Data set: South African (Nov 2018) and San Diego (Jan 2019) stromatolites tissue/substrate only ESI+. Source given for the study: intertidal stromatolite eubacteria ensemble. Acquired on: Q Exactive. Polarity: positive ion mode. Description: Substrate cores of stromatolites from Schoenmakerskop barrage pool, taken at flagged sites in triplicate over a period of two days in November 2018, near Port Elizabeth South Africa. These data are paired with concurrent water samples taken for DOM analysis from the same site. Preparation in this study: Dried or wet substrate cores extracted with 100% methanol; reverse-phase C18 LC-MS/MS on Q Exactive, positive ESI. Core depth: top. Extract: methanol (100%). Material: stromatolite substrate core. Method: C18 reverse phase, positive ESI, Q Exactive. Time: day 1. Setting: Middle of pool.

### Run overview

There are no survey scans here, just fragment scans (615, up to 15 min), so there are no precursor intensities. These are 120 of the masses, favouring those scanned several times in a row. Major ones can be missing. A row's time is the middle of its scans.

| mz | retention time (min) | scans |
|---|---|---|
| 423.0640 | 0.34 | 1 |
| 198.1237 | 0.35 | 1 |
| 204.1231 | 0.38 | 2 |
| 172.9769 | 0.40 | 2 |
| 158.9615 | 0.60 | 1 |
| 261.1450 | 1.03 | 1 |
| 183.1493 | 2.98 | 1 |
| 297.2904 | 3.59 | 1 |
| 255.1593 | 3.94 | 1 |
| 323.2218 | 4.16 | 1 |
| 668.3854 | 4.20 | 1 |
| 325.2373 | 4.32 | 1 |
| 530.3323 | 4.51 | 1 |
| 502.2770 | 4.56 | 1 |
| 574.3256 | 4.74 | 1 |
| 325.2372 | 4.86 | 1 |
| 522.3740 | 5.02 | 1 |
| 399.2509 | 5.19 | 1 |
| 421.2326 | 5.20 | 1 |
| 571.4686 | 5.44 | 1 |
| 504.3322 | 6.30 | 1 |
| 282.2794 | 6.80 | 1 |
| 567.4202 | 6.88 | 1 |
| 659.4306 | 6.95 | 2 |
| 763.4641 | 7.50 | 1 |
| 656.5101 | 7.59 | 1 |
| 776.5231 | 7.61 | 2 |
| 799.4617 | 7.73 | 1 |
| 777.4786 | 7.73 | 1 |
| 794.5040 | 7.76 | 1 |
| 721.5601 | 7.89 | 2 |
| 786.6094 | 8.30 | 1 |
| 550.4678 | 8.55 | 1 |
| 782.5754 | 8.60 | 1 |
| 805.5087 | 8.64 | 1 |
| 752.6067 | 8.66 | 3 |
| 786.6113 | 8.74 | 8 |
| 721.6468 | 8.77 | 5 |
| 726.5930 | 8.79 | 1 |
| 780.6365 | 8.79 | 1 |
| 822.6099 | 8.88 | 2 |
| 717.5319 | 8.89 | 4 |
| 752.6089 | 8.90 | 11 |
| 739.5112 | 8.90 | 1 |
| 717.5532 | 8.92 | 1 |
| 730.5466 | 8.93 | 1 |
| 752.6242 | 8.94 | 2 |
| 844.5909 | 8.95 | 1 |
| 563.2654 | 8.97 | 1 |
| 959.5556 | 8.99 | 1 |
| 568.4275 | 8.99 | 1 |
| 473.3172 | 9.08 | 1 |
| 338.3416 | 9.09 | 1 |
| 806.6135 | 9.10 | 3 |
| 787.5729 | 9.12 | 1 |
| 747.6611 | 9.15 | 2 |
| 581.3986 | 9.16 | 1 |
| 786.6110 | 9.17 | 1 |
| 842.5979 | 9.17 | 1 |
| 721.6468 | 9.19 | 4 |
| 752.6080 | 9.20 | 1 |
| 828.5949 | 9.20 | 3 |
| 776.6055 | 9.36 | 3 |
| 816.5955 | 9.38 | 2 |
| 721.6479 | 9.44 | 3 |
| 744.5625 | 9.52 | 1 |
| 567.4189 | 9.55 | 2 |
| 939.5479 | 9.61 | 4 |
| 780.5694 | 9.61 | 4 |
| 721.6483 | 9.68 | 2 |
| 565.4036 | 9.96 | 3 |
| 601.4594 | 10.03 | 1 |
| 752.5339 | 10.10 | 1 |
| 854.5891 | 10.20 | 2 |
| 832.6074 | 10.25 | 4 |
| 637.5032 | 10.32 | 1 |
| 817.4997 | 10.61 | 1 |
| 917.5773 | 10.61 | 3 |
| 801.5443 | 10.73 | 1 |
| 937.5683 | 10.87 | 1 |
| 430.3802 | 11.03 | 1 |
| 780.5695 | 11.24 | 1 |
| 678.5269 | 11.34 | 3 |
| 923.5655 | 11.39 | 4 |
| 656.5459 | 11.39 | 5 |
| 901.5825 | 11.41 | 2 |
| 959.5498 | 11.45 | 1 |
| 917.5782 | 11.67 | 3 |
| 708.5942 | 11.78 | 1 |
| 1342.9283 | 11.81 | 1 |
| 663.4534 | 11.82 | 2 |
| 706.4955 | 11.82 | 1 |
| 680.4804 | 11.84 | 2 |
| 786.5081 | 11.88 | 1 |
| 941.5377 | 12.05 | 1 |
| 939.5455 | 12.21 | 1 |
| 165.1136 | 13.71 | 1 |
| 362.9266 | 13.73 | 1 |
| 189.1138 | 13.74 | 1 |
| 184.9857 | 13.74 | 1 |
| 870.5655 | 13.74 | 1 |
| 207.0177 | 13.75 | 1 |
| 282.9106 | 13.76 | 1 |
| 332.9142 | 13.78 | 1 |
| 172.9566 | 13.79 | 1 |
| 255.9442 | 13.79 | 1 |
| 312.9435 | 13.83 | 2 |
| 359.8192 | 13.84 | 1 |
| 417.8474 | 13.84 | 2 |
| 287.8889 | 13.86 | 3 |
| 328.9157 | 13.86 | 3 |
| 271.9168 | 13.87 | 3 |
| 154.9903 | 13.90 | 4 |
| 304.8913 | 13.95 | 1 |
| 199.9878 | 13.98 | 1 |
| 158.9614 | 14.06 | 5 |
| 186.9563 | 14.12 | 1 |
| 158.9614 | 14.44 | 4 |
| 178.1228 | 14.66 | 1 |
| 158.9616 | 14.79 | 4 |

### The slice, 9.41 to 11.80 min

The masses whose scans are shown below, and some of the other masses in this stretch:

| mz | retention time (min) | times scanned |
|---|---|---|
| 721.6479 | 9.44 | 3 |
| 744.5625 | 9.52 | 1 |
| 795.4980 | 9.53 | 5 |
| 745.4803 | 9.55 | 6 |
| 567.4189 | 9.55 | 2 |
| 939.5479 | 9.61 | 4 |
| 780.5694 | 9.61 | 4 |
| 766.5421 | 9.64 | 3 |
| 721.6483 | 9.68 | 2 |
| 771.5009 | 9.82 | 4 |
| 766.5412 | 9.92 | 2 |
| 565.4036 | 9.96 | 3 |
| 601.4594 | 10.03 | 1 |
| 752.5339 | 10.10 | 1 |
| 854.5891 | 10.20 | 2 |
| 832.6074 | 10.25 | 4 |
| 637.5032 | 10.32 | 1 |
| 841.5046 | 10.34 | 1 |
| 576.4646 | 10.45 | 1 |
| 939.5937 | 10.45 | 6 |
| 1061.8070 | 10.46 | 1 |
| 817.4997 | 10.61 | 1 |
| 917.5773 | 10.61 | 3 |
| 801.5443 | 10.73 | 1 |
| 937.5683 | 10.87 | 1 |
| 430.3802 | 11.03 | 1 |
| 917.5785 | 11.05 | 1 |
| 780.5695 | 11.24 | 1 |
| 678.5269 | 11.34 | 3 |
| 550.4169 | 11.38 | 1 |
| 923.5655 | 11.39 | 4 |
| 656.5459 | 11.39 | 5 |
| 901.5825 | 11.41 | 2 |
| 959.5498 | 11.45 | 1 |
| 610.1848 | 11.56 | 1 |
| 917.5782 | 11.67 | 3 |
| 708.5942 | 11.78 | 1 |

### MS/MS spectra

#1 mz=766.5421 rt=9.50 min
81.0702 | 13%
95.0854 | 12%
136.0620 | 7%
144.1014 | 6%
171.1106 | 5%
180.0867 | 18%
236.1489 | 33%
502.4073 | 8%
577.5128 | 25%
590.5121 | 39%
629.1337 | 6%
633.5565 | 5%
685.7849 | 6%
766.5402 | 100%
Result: Likely formula C41H77NO10 ([M+Na]+, ion C41H77NNaO10+). Estimated probability 0.84. Class: Sphingolipids. Another ion of the same compound would help confirm this.
Peak assignments: m/z 766.5402 C41H77NNaO10+ precursor | m/z 590.5121 C35H69NNaO4+ | m/z 236.1489 C10H22NO5+ | m/z 180.0867 C6H14NO5+ | m/z 144.1014 C7H14NO2+ | m/z 95.0854 C7H11+ | m/z 81.0702 C6H9+

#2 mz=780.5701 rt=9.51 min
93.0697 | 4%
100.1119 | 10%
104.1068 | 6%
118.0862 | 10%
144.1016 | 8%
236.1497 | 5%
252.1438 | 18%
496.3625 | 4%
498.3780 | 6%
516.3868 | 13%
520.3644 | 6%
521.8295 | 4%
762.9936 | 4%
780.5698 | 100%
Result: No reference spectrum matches. No confident formula. Small ions: 144.1016 C7H14NO2+, 118.0862 C5H12NO2+, 104.1068 C5H14NO+, 100.1119 C6H14N+, 93.0697 C7H9+.

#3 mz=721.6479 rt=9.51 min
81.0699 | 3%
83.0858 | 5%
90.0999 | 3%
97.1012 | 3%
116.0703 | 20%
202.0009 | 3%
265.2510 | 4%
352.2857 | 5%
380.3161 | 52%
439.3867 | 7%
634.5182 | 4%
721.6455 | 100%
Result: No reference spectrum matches. Candidate ion formulas, none certain: C44H85N2O5+, score 0.08. Small ions: 116.0703 C5H10NO2+, 97.1012 C7H13+, 83.0858 C6H11+, 81.0699 C6H9+.

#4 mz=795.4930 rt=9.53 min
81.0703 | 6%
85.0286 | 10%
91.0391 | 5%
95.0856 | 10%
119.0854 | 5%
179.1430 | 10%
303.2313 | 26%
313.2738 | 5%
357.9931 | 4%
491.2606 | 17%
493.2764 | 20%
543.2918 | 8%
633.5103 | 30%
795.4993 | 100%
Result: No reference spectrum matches. No confident formula. Small ions: 119.0854 C9H11+, 95.0856 C7H11+, 91.0391 C3H7O3+, 85.0286 C4H5O2+, 81.0703 C6H9+.

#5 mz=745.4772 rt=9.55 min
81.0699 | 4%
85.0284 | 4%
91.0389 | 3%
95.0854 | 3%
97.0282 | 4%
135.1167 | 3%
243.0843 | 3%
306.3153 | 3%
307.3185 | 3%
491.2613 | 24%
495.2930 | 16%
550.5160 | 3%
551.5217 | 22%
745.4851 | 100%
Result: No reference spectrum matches. No confident formula. Small ions: 135.1167 C10H15+, 97.0282 C5H5O2+, 95.0854 C7H11+, 91.0389 C3H7O3+, 85.0284 C4H5O2+, 81.0699 C6H9+.

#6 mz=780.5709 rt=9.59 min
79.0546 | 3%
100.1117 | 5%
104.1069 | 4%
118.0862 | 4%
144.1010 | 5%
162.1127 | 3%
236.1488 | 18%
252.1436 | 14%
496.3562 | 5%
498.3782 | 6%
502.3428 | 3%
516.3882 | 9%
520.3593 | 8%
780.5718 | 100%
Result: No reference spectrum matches. No confident formula. Small ions: 162.1127 C7H16NO3+, 118.0862 C5H12NO2+, 104.1069 C5H14NO+, 100.1117 C6H14N+, 79.0546 C6H7+.

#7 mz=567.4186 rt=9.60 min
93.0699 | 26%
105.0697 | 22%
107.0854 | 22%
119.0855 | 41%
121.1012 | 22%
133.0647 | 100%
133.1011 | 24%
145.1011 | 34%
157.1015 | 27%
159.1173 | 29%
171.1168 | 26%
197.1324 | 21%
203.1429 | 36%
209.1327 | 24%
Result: Likely formula C40H54O2 ([M+H]+, ion C40H55O2+). Estimated probability 0.92.
Candidates for C40H54O2 [M+H]+, with the chance of each: 0.17 3'-Hydroxyechinenone, CC(C=CC=C(C)C=CC1=C(C)CC(O)CC1(C)C)=CC=CC=C(C)C=CC=C(C)C=CC1=C(C)C(=O)CCC1(C)C | 0.10 4'-hydroxyechinenone, CC(C=CC=C(C)C=CC1=C(C)C(=O)CCC1(C)C)=CC=CC=C(C)C=CC=C(C)C=CC1=C(C)C(O)CCC1(C)C | 0.04 CC(C=CC=C(C)C=CC1=C(C)C(=O)CCC1(C)C)=CC=CC=C(C)C=CC=C(C)C=CC1=C(C)CCC(O)C1(C)C | 0.69 something else
Peak assignments: m/z 209.1327 C16H17+ | m/z 203.1429 C14H19O+ | m/z 197.1324 C15H17+ | m/z 171.1168 C13H15+ | m/z 159.1173 C12H15+ | m/z 157.1015 C12H13+ | m/z 145.1011 C11H13+ | m/z 133.1011 C10H13+ | m/z 133.0647 C9H9O+ | m/z 121.1012 C9H13+ | m/z 119.0855 C9H11+ | m/z 107.0854 C8H11+ | m/z 105.0697 C8H9+ | m/z 93.0699 C7H9+

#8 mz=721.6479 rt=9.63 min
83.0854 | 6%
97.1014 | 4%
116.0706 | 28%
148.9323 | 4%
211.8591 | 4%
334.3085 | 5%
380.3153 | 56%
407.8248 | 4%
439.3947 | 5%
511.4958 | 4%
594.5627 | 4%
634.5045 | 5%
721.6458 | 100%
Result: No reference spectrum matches. No confident formula. Small ions: 116.0706 C5H10NO2+, 97.1014 C7H13+, 83.0854 C6H11+.

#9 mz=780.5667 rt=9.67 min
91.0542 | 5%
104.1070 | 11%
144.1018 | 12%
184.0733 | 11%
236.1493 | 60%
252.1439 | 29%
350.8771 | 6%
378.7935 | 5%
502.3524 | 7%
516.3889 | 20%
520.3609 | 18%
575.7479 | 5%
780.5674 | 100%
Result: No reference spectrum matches. No confident formula. Small ions: 144.1018 C7H14NO2+, 104.1070 C5H14NO+, 91.0542 C7H7+.

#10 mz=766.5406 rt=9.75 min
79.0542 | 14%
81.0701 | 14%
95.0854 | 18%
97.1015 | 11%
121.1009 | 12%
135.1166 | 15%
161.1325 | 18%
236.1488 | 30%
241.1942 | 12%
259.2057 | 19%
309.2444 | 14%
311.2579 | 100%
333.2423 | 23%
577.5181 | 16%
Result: Likely formula C43H76NO8P ([M+H]+, ion C43H77NO8P+). A better scan would help confirm this. Estimated probability 0.77.
Peak assignments: m/z 577.5181 C37H69O4+ | m/z 333.2423 C21H33O3+ | m/z 311.2579 C19H35O3+ | m/z 309.2444 C22H31N+• | m/z 259.2057 C18H27O+ | m/z 241.1942 C18H25+ | m/z 236.1488 C10H22NO5+ | m/z 161.1325 C12H17+ | m/z 135.1166 C10H15+ | m/z 121.1009 C9H13+ | m/z 97.1015 C7H13+ | m/z 95.0854 C7H11+ | m/z 81.0701 C6H9+ | m/z 79.0542 C6H7+

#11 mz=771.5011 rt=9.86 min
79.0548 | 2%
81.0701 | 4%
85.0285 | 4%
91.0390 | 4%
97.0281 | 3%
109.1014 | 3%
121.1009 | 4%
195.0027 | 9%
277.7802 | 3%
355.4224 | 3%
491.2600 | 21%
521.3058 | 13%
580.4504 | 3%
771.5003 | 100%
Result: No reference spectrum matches. No confident formula. Small ions: 121.1009 C9H13+, 109.1014 C8H13+, 97.0281 C5H5O2+, 91.0390 C3H7O3+, 85.0285 C4H5O2+, 81.0701 C6H9+, 79.0548 C6H7+.

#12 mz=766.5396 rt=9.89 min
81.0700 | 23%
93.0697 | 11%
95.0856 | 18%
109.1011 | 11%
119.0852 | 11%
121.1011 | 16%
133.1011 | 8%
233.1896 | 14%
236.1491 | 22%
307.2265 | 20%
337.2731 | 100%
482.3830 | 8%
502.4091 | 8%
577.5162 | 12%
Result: Ion formula probably C43H77NO8P+. A better scan would help confirm this. Estimated probability 0.65.
Peak assignments: m/z 482.3830 C28H52NO5+ | m/z 337.2731 C21H37O3+ | m/z 307.2265 C19H31O3+ | m/z 236.1491 C10H22NO5+ | m/z 233.1896 C16H25O+ | m/z 133.1011 C10H13+ | m/z 121.1011 C9H13+ | m/z 119.0852 C9H11+ | m/z 109.1011 C8H13+ | m/z 95.0856 C7H11+ | m/z 93.0697 C7H9+ | m/z 81.0700 C6H9+

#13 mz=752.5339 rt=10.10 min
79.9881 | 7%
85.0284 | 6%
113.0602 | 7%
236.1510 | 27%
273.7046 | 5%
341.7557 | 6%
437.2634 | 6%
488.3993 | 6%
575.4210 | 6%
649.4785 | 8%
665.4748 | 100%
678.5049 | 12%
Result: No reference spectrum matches. No confident formula. Small ions: 113.0602 C6H9O2+, 85.0284 C4H5O2+.

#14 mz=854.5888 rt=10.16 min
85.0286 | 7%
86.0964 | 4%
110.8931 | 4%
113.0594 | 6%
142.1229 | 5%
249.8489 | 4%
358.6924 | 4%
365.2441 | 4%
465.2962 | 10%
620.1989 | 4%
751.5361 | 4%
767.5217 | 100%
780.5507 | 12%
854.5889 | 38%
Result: Ion formula probably C52H81NNaO7+.
Peak assignments: m/z 854.5889 C52H81NNaO7+ precursor | m/z 780.5507 C49H75NNaO5+ loss of C3H6O2 | m/z 465.2962 C28H42NaO4+ | m/z 142.1229 C8H16NO+ | m/z 113.0594 C6H9O2+ | m/z 85.0286 C4H5O2+

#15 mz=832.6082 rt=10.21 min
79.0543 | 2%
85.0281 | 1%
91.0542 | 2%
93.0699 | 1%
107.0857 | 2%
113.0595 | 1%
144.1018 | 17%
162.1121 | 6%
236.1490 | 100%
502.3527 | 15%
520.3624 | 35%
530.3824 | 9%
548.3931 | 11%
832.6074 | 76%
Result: Fragments are those of a DGTS or DGTA betaine lipid. Mass fits DGTS 42:10, C52H81NO7, as [M+H]+.
Peak assignments: m/z 832.6074 C52H82NO7+ precursor | m/z 548.3931 C32H54NO6+ | m/z 530.3824 C32H52NO5+ | m/z 520.3624 C30H50NO6+ | m/z 502.3527 C30H48NO5+ | m/z 236.1490 C10H22NO5+ | m/z 162.1121 C7H16NO3+ | m/z 144.1018 C7H14NO2+

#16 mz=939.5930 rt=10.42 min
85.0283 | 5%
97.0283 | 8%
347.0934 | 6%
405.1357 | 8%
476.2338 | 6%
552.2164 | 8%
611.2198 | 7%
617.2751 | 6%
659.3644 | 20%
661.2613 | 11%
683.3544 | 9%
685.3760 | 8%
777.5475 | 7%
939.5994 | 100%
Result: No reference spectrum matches. No confident formula. Small ions: 97.0283 C5H5O2+, 85.0283 C4H5O2+.

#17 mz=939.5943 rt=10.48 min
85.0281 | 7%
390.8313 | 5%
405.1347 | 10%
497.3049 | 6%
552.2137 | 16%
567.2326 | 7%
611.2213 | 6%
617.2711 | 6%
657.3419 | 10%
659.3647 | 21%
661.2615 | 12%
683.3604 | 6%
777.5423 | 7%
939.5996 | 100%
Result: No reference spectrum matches. No confident formula. Neutral losses: C6H10O5 to 777.5423. Small ions: 85.0281 C4H5O2+.

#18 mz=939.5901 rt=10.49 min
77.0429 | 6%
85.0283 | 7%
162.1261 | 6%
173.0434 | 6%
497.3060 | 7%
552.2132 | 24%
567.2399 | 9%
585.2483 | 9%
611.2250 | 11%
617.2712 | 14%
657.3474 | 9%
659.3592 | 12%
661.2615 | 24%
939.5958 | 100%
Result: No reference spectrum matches. No confident formula. Small ions: 85.0283 C4H5O2+.

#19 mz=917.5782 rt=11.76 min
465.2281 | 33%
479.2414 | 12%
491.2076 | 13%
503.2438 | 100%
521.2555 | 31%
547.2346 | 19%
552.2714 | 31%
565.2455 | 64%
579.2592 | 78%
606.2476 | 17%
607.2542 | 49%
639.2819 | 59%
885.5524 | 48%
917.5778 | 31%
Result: Ion formula probably C56H77N4O7+. Estimated probability 0.54.
Candidates for C56H76N4O7 [M+H]+, with the chance of each: 0.27 C=Cc1c(C)c2cc3nc(c4c5nc(cc6[nH]c(cc1[nH]2)c(C)c6CC)C(C)=C5C(=O)OC4(OC)C(=O)OC)C(CCC(=O)OCC=C(C)CCCC(C)CCCC(C)CCCC(C)C)C3C | 0.04 C=Cc1c2[nH]c(c1C)C=C1N=C(C(=C(O)C(=O)OC)C3=NC(=CC4=NC(=C2)C(C)=C4CC)C(C)=C3C(=O)OC)C(CCC(=O)OCC=C(C)CCCC(C)CCCC(C)CCCC(C)C)C1C | 0.69 something else
Peak assignments: m/z 917.5778 C56H77N4O7+ precursor | m/z 885.5524 C55H73N4O6+ loss of CH4O | m/z 639.2819 C36H39N4O7+ | m/z 607.2542 C35H35N4O6+ | m/z 606.2476 C37H36NO7+ | m/z 579.2592 C34H35N4O5+ | m/z 565.2455 C33H33N4O5+ | m/z 552.2714 C30H38N3O7+ | m/z 547.2346 C33H31N4O4+ | m/z 521.2555 C32H33N4O3+

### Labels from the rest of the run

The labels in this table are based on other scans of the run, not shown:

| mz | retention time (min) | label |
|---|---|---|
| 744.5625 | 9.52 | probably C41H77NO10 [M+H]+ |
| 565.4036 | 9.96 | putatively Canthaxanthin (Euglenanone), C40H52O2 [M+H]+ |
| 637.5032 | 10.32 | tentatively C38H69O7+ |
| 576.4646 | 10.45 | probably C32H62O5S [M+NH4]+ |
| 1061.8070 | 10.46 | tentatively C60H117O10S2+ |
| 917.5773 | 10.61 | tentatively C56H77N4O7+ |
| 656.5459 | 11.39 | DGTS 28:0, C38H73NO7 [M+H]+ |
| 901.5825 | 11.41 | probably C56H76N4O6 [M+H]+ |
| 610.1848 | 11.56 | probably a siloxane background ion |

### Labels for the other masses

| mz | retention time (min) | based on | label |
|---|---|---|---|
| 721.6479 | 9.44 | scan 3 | not assigned |
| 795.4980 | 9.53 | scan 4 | not assigned |
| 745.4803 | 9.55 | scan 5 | not assigned |
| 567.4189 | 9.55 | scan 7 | probably C40H54O2 [M+H]+ |
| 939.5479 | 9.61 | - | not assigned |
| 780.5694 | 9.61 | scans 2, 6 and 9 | not assigned |
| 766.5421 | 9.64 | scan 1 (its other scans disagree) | probably C41H77NO10 [M+Na]+ |
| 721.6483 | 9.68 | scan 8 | not assigned |
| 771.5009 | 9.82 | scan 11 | not assigned |
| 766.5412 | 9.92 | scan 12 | tentatively C43H77NO8P+ |
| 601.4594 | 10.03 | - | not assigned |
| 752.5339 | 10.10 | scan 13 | not assigned |
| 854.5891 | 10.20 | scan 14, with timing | probably [M+Na]+ of the molecule that gives 832.6074 (DGTS 42:10) |
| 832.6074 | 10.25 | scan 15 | DGTS 42:10, C52H81NO7 [M+H]+ |
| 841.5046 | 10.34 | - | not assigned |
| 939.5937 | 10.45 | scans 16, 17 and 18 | not assigned |
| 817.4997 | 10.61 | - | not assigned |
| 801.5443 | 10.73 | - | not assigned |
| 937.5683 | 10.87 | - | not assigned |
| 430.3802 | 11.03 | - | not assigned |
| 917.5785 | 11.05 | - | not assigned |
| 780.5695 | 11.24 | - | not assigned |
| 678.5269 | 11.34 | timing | probably [M+Na]+ of the molecule that gives 656.5459 (DGTS 28:0) |
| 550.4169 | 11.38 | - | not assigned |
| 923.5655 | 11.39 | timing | probably [M+Na]+ of the molecule that gives 901.5825 (C56H76N4O6) |
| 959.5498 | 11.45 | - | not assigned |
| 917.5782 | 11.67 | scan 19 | tentatively C56H77N4O7+ |
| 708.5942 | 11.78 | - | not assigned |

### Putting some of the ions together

- At 10.25 min, 2 masses probably come from one molecule, DGTS 42:10 (C52H81NO7): 832.6074 [M+H]+ and 854.5891 [M+Na]+.
- At 11.39 min, 2 masses probably come from one molecule, DGTS 28:0 (C38H73NO7): 656.5459 [M+H]+ and 678.5269 [M+Na]+.
- At 11.41 min, 2 masses probably come from one molecule, C56H76N4O6: 901.5825 [M+H]+ and 923.5655 [M+Na]+.